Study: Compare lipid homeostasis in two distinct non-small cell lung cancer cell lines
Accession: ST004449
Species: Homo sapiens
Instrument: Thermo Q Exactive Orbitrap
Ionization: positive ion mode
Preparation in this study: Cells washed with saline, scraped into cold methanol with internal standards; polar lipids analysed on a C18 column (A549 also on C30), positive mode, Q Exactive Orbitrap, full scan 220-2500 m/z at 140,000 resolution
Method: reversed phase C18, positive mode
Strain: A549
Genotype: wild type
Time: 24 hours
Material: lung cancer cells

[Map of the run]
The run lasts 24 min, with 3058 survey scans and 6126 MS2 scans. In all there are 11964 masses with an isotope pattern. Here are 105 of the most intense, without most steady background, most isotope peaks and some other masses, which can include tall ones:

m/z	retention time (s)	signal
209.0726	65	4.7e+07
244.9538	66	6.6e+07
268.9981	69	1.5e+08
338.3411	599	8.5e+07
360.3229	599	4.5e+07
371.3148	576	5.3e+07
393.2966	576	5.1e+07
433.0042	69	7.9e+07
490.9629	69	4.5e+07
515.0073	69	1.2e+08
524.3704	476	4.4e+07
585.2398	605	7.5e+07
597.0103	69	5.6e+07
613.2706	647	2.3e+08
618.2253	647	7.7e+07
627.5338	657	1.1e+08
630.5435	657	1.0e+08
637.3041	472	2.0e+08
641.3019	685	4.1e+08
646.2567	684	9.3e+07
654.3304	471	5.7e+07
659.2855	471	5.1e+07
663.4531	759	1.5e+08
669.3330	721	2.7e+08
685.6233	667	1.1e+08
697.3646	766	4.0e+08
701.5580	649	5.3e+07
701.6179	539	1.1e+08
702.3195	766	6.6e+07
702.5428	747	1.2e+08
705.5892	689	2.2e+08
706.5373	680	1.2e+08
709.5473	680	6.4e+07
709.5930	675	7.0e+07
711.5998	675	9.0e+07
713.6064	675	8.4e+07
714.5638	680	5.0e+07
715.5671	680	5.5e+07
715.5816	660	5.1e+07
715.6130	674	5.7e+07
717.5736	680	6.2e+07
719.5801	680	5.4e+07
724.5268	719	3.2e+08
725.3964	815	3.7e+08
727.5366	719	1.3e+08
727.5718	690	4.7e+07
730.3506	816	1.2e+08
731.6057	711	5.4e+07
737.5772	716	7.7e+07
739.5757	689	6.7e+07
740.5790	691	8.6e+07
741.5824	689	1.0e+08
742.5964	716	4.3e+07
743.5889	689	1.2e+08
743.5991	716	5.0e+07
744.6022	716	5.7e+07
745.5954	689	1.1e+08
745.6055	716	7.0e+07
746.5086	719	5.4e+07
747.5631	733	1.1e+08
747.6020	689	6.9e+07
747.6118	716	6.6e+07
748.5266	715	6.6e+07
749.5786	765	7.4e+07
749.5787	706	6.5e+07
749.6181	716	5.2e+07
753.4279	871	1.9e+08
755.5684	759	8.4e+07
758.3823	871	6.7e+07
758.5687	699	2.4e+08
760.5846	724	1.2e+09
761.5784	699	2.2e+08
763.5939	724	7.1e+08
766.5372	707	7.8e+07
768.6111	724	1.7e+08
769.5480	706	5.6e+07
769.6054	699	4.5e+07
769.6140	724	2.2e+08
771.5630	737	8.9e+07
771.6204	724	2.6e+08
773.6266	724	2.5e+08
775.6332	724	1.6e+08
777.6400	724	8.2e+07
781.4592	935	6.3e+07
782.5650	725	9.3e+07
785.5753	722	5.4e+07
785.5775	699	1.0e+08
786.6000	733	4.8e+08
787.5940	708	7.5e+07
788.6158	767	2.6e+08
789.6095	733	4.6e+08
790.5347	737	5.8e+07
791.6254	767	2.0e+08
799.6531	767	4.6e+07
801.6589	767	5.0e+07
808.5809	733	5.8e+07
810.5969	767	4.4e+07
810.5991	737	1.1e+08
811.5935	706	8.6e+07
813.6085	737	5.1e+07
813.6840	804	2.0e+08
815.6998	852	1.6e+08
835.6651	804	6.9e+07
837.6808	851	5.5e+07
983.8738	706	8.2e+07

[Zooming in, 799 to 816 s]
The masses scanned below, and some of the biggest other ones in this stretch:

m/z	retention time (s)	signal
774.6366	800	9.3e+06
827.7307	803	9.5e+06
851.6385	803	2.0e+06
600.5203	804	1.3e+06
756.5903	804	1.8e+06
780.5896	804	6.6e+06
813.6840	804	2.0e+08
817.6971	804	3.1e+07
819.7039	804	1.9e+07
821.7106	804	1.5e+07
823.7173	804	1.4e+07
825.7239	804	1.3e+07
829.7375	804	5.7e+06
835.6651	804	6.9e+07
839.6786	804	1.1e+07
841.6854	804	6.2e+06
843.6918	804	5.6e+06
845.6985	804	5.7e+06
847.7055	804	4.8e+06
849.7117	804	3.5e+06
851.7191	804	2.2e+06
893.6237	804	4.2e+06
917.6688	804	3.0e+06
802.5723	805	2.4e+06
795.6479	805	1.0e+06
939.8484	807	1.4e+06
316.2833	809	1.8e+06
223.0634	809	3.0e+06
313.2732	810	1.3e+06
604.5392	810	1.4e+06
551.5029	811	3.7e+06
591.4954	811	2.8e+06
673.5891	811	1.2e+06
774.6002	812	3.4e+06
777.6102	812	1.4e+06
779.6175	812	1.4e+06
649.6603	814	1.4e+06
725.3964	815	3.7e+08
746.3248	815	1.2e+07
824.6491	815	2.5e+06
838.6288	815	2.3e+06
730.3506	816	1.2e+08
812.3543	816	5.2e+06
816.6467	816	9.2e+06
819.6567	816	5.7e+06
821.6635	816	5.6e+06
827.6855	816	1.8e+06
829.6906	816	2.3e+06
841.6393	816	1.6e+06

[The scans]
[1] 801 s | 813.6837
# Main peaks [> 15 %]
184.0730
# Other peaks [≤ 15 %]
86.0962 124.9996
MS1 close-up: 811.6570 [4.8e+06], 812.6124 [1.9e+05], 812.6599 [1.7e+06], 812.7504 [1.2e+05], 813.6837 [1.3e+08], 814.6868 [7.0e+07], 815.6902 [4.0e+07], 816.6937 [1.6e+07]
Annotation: sphingomyelin; SM 42:2;O2; C47H93N2O6P; [M+H]+.
Peak formulas, by exact mass: 86.0962 C5H12N+; 184.0730 C5H15NO4P+

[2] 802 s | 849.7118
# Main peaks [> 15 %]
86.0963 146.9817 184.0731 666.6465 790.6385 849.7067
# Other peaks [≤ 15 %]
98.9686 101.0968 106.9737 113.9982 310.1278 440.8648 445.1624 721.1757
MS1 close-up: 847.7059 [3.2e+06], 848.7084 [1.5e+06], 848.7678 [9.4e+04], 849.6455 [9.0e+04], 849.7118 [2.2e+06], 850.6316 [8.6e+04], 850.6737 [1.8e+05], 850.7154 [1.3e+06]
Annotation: Precursor loses C3H9N to 790.6385. By mass alone: 86.0963 C5H12N+.

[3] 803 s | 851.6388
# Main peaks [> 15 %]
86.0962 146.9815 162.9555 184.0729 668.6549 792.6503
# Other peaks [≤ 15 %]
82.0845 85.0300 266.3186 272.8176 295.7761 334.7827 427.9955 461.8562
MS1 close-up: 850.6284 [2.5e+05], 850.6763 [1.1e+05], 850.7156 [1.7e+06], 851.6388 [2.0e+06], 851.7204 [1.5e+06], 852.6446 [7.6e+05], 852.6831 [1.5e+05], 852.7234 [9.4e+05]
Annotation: Elutes with scan 1, and the two masses fit one molecule, C47H93N2O6P, as [M+H]+ there and [M+K]+ here. So this ion is probably C47H93KN2O6P+.
Peak formulas, by exact mass: 86.0962 C5H12N+; 162.9555 C2H5KO4P+

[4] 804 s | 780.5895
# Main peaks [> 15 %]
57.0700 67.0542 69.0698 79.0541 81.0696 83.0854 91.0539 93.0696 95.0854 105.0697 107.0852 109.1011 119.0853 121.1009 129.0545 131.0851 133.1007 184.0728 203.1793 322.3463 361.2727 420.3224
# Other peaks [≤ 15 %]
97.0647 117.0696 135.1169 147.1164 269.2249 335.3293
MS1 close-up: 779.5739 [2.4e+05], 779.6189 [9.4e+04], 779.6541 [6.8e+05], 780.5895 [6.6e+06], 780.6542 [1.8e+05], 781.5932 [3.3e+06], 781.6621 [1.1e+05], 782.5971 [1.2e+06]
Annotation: Ion formula C45H83NO7P+; adduct and structure open. (p = 1.00). Likely class: Glycerophospholipids.
Peak formulas, by exact mass: 57.0700 C4H9+; 67.0542 C5H7+; 69.0698 C5H9+; 79.0541 C6H7+; 81.0696 C6H9+; 83.0854 C6H11+; 91.0539 C7H7+; 93.0696 C7H9+; 95.0854 C7H11+; 97.0647 C6H9O+; 105.0697 C8H9+; 107.0852 C8H11+; 109.1011 C8H13+; 117.0696 C9H9+; 119.0853 C9H11+; 121.1009 C9H13+; 129.0545 C6H9O3+; 131.0851 C10H11+; 133.1007 C10H13+; 135.1169 C10H15+; 147.1164 C11H15+; 184.0728 C5H15NO4P+; 203.1793 C15H23+; 269.2249 C20H29+; 322.3463 C22H44N+; 335.3293 C23H43O+; 361.2727 C23H37O3+; 420.3224 C22H47NO4P+

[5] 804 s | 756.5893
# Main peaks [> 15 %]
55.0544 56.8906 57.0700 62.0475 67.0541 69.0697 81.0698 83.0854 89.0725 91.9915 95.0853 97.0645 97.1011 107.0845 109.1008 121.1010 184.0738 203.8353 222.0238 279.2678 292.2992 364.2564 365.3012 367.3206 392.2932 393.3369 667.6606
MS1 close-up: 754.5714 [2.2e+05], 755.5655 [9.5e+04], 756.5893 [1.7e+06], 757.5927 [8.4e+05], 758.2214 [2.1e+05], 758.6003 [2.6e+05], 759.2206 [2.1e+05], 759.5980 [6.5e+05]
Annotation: Ion formula C43H83NO7P+; adduct and structure open. (p = 0.99). Likely class: Glycerophospholipids.
Peak formulas, by exact mass: 55.0544 C4H7+; 57.0700 C4H9+; 67.0541 C5H7+; 69.0697 C5H9+; 81.0698 C6H9+; 83.0854 C6H11+; 95.0853 C7H11+; 97.0645 C6H9O+; 97.1011 C7H13+; 107.0845 C8H11+; 109.1008 C8H13+; 121.1010 C9H13+; 184.0738 C5H15NO4P+; 279.2678 C19H35O+; 292.2992 C20H38N+; 367.3206 C23H43O3+; 393.3369 C25H45O3+

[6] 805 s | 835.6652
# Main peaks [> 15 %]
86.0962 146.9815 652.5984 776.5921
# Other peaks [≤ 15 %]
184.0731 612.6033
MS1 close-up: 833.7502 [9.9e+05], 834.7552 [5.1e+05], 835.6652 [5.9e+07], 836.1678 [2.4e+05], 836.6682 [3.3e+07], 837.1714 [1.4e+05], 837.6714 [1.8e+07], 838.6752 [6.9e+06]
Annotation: Comes out with scan 1, and together they fit one molecule, C47H93N2O6P, as [M+H]+ there and [M+Na]+ here. [M+Na]+ of SM 42:2;O2, C47H93N2O6P. (p = 0.96).
Peak formulas, by exact mass: 86.0962 C5H12N+; 146.9815 C2H5NaO4P+; 612.6033 C40H79NNaO+; 652.5984 C42H79NNaO2+ loss of C5H14NO4P; 776.5921 C44H84NNaO6P+ loss of C3H9N

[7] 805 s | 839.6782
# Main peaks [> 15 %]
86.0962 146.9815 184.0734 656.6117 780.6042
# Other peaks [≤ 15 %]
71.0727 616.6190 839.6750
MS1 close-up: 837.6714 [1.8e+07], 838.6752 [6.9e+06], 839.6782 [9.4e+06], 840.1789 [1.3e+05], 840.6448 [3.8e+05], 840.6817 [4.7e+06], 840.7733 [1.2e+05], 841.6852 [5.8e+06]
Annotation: Precursor loses C3H9N to 780.6042. By mass alone: 86.0962 C5H12N+.

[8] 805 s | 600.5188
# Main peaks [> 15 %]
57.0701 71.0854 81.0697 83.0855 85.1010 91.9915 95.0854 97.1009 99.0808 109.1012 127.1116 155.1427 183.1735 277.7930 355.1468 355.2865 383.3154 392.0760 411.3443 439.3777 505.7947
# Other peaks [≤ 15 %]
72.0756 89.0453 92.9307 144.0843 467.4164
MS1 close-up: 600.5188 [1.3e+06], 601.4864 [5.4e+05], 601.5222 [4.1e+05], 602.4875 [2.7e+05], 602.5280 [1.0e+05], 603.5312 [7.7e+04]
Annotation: triacylglycerol; TG 32:0; C35H66O6; [M+NH4]+.
Peak formulas, by exact mass: 57.0701 C4H9+; 71.0854 C5H11+; 81.0697 C6H9+; 83.0855 C6H11+; 85.1010 C6H13+; 95.0854 C7H11+; 97.1009 C7H13+; 99.0808 C6H11O+; 109.1012 C8H13+; 127.1116 C8H15O+; 155.1427 C10H19O+; 183.1735 C12H23O+; 383.3154 C23H43O4+; 439.3777 C27H51O4+ loss of C8H19NO2

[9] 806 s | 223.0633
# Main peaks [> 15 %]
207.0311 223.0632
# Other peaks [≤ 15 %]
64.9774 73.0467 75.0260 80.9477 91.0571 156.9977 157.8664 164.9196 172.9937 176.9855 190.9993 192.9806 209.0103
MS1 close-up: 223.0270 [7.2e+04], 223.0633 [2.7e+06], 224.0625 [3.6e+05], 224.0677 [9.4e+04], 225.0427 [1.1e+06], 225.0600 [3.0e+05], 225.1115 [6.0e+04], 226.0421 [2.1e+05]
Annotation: Likely siloxane background ion. (p = 0.95)

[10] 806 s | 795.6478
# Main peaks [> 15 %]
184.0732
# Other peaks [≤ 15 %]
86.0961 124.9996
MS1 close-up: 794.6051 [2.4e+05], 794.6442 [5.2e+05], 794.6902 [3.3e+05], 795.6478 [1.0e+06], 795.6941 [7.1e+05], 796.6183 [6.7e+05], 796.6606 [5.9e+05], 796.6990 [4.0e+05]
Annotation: A weak lead: PC 35:0, C43H86NO8P, [M+NH4]+. The selected precursor is its M+2 isotope peak. (p = 0.64)

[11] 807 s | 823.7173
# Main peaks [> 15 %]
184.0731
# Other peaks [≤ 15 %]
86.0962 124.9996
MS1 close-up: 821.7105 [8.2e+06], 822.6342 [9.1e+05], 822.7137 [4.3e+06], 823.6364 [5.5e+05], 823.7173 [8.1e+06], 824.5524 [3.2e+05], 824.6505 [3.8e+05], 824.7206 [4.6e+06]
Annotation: Best ion formula, uncertain: C46H98N2O7P+. The selected precursor is its M+2 isotope peak. (p = 0.59)

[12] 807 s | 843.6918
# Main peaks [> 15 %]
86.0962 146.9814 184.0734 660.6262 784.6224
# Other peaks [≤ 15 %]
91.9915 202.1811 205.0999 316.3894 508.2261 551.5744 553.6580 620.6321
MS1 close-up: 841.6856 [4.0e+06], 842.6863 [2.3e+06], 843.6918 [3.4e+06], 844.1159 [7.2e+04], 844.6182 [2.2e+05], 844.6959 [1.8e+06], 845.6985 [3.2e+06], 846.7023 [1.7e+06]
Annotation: Best ion formula, uncertain: C46H97N2NaO7P+. This ion alone may not settle the call. (p = 0.73).
Peak formulas, by exact mass: 86.0962 C5H12N+; 146.9814 C2H5NaO4P+; 205.0999 C16H13+; 551.5744 C37H75O2+; 620.6321 C41H82NO2+

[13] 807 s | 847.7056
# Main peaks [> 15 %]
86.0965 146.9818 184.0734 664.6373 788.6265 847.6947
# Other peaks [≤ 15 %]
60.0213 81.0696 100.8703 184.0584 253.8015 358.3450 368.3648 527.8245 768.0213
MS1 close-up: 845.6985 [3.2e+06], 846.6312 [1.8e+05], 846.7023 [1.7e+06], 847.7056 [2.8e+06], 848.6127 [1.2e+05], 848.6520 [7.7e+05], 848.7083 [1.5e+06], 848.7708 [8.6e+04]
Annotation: By mass alone: 86.0965 C5H12N+, 81.0696 C6H9+.

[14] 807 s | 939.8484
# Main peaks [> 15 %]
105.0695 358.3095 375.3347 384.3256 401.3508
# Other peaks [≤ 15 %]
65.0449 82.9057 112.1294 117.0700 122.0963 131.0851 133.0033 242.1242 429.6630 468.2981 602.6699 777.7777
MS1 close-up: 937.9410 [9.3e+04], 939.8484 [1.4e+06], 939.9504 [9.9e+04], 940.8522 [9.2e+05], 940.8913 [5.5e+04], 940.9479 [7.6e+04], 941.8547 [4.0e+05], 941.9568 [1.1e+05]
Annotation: By mass alone: 131.0851 C10H11+, 122.0963 C8H12N+, 117.0700 C9H9+, 105.0695 C8H9+.

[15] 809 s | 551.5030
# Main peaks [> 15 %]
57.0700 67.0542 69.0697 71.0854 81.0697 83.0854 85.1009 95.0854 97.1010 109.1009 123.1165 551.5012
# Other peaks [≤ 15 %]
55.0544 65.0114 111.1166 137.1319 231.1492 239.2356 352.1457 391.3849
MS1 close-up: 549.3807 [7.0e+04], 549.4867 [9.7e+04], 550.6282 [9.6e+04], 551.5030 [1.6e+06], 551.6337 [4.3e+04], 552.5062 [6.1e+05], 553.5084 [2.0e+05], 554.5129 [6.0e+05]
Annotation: Ion formula C35H67O4+; adduct and structure open. (p = 1.00). Likely class: Glycerolipids.
Peak formulas, by exact mass: 55.0544 C4H7+; 57.0700 C4H9+; 67.0542 C5H7+; 69.0697 C5H9+; 71.0854 C5H11+; 81.0697 C6H9+; 83.0854 C6H11+; 85.1009 C6H13+; 95.0854 C7H11+; 97.1010 C7H13+; 109.1009 C8H13+; 111.1166 C8H15+; 123.1165 C9H15+; 137.1319 C10H17+; 239.2356 C16H31O+; 551.5012 C35H67O4+ precursor

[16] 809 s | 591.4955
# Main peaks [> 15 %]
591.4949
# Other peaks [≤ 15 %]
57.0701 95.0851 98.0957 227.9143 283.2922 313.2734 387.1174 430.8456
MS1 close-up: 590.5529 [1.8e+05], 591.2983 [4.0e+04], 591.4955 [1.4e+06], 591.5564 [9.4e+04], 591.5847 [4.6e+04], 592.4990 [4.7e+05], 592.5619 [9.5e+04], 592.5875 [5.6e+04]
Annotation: Ion formula C35H68NaO5+; adduct and structure open. This ion alone may not settle the call.

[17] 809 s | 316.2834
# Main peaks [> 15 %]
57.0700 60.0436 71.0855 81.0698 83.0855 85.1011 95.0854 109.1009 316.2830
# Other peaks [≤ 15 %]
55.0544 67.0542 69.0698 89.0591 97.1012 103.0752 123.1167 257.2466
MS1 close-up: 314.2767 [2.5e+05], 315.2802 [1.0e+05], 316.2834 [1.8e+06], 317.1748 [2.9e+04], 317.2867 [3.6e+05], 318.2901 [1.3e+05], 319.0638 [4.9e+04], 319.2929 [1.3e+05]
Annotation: Best ion formula, uncertain: C18H38NO3+. (p = 0.59).
Peak formulas, by exact mass: 55.0544 C4H7+; 57.0700 C4H9+; 60.0436 C2H6NO+; 67.0542 C5H7+; 69.0698 C5H9+; 71.0855 C5H11+; 81.0698 C6H9+; 83.0855 C6H11+; 85.1011 C6H13+; 95.0854 C7H11+; 97.1012 C7H13+; 103.0752 C5H11O2+; 109.1009 C8H13+; 123.1167 C9H15+; 257.2466 C16H33O2+ loss of C2H5NO; 316.2830 C18H38NO3+ precursor

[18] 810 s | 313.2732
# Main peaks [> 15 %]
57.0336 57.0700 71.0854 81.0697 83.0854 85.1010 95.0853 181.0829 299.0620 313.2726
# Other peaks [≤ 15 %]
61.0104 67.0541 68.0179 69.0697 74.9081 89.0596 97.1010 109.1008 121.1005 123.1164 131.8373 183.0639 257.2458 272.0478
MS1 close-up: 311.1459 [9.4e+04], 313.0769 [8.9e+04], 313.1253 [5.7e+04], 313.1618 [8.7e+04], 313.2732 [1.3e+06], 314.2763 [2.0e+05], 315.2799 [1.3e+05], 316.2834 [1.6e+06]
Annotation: Elutes with scan 16, whose fragments include this mass, so it may be a piece broken off in the ion source. From this scan alone: Ion formula C19H37O3+; adduct and structure open. (p = 1.00). Likely class: Glycerolipids.
Peak formulas, by exact mass: 57.0336 C3H5O+; 57.0700 C4H9+; 67.0541 C5H7+; 69.0697 C5H9+; 71.0854 C5H11+; 81.0697 C6H9+; 83.0854 C6H11+; 85.1010 C6H13+; 95.0853 C7H11+; 97.1010 C7H13+; 109.1008 C8H13+; 121.1005 C9H13+; 123.1164 C9H15+ loss of C10H22O3; 313.2726 C19H37O3+ precursor

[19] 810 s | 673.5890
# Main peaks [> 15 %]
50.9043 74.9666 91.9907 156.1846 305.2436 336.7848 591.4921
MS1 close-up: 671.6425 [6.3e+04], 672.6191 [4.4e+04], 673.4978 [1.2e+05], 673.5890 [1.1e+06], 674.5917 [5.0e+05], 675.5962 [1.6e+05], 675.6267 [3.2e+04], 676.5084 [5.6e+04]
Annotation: Best ion formula, uncertain: C45H78NaO2+. A better scan would help confirm this. Much of the strong signal is not assigned to this ion.

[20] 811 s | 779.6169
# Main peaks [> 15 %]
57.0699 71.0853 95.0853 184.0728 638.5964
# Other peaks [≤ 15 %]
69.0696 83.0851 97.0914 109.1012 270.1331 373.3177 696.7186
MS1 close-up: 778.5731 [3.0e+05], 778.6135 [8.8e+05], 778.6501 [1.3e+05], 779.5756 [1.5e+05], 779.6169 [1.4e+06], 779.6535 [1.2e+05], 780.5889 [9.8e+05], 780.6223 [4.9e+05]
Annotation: Precursor loses C2H8NO4P to 638.5964. By mass alone: 109.1012 C8H13+, 95.0853 C7H11+, 83.0851 C6H11+, 71.0853 C5H11+, 69.0696 C5H9+, 57.0699 C4H9+.

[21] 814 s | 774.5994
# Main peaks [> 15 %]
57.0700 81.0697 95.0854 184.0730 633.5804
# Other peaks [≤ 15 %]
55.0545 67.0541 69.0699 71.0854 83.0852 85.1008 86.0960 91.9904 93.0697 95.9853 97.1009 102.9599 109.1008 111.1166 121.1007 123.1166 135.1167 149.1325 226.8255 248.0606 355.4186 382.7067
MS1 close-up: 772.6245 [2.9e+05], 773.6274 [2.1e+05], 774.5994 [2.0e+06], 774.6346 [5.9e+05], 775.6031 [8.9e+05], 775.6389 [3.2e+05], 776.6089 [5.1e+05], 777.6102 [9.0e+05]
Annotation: Ion formula C43H85NO8P+; adduct and structure open. (p = 1.00). Likely class: Glycerophospholipids.
Peak formulas, by exact mass: 57.0700 C4H9+; 67.0541 C5H7+; 69.0699 C5H9+; 71.0854 C5H11+; 81.0697 C6H9+; 83.0852 C6H11+; 85.1008 C6H13+; 86.0960 C5H12N+; 95.0854 C7H11+; 97.1009 C7H13+; 109.1008 C8H13+; 111.1166 C8H15+; 121.1007 C9H13+; 123.1166 C9H15+; 135.1167 C10H15+; 149.1325 C11H17+; 184.0730 C5H15NO4P+; 633.5804 C41H77O4+ loss of C2H8NO4P

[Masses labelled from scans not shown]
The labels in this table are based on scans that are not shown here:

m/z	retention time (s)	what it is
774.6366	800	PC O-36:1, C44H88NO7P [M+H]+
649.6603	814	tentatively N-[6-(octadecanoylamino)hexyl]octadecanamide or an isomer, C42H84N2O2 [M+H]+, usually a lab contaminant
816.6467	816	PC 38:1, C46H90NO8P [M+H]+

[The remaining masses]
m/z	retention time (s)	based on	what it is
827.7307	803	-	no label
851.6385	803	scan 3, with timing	probably [M+K]+ of the molecule that gives 813.6840 (SM 42:2;O2)
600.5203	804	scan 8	TG 32:0, C35H66O6 [M+NH4]+
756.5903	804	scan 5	C43H83NO7P+
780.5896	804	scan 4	C45H83NO7P+
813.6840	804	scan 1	SM 42:2;O2, C47H93N2O6P [M+H]+
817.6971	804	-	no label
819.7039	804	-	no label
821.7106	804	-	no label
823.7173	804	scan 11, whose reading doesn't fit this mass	no label
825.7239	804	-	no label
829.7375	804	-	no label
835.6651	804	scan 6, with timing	probably [M+Na]+ of the molecule that gives 813.6840 (SM 42:2;O2)
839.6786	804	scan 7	no label
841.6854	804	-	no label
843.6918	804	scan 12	tentatively C46H97N2NaO7P+
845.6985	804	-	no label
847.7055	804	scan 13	no label
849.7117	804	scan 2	no label
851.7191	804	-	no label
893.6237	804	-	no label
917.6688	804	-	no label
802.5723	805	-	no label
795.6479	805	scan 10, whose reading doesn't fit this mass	no label
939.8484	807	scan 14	no label
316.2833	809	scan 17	tentatively C18H38NO3+
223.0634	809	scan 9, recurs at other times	probably a siloxane background ion (perhaps background, or a peak's tail)
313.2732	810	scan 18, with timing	C19H37O3+, probably an in-source fragment of the molecule that gives 591.4954 (C35H68NaO5+)
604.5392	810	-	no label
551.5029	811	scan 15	C35H67O4+
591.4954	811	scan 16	probably C35H68NaO5+
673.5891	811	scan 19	tentatively C45H78NaO2+ (the spectrum may be mixed)
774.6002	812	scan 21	C43H85NO8P+
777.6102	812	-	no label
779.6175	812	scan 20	no label
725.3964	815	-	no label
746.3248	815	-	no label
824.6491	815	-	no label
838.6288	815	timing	probably [M+Na]+ of the molecule that gives 816.6467 (PC 38:1)
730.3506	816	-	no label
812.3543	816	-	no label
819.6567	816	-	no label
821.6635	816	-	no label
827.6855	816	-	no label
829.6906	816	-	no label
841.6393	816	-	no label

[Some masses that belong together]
- At 804 s, 3 masses probably come from one molecule, SM 42:2;O2 (C47H93N2O6P): 813.6840 [M+H]+, 835.6651 [M+Na]+ and 851.6385 [M+K]+.
- At 816 s, 2 masses probably come from one molecule, PC 38:1 (C46H90NO8P): 816.6467 [M+H]+ and 838.6288 [M+Na]+.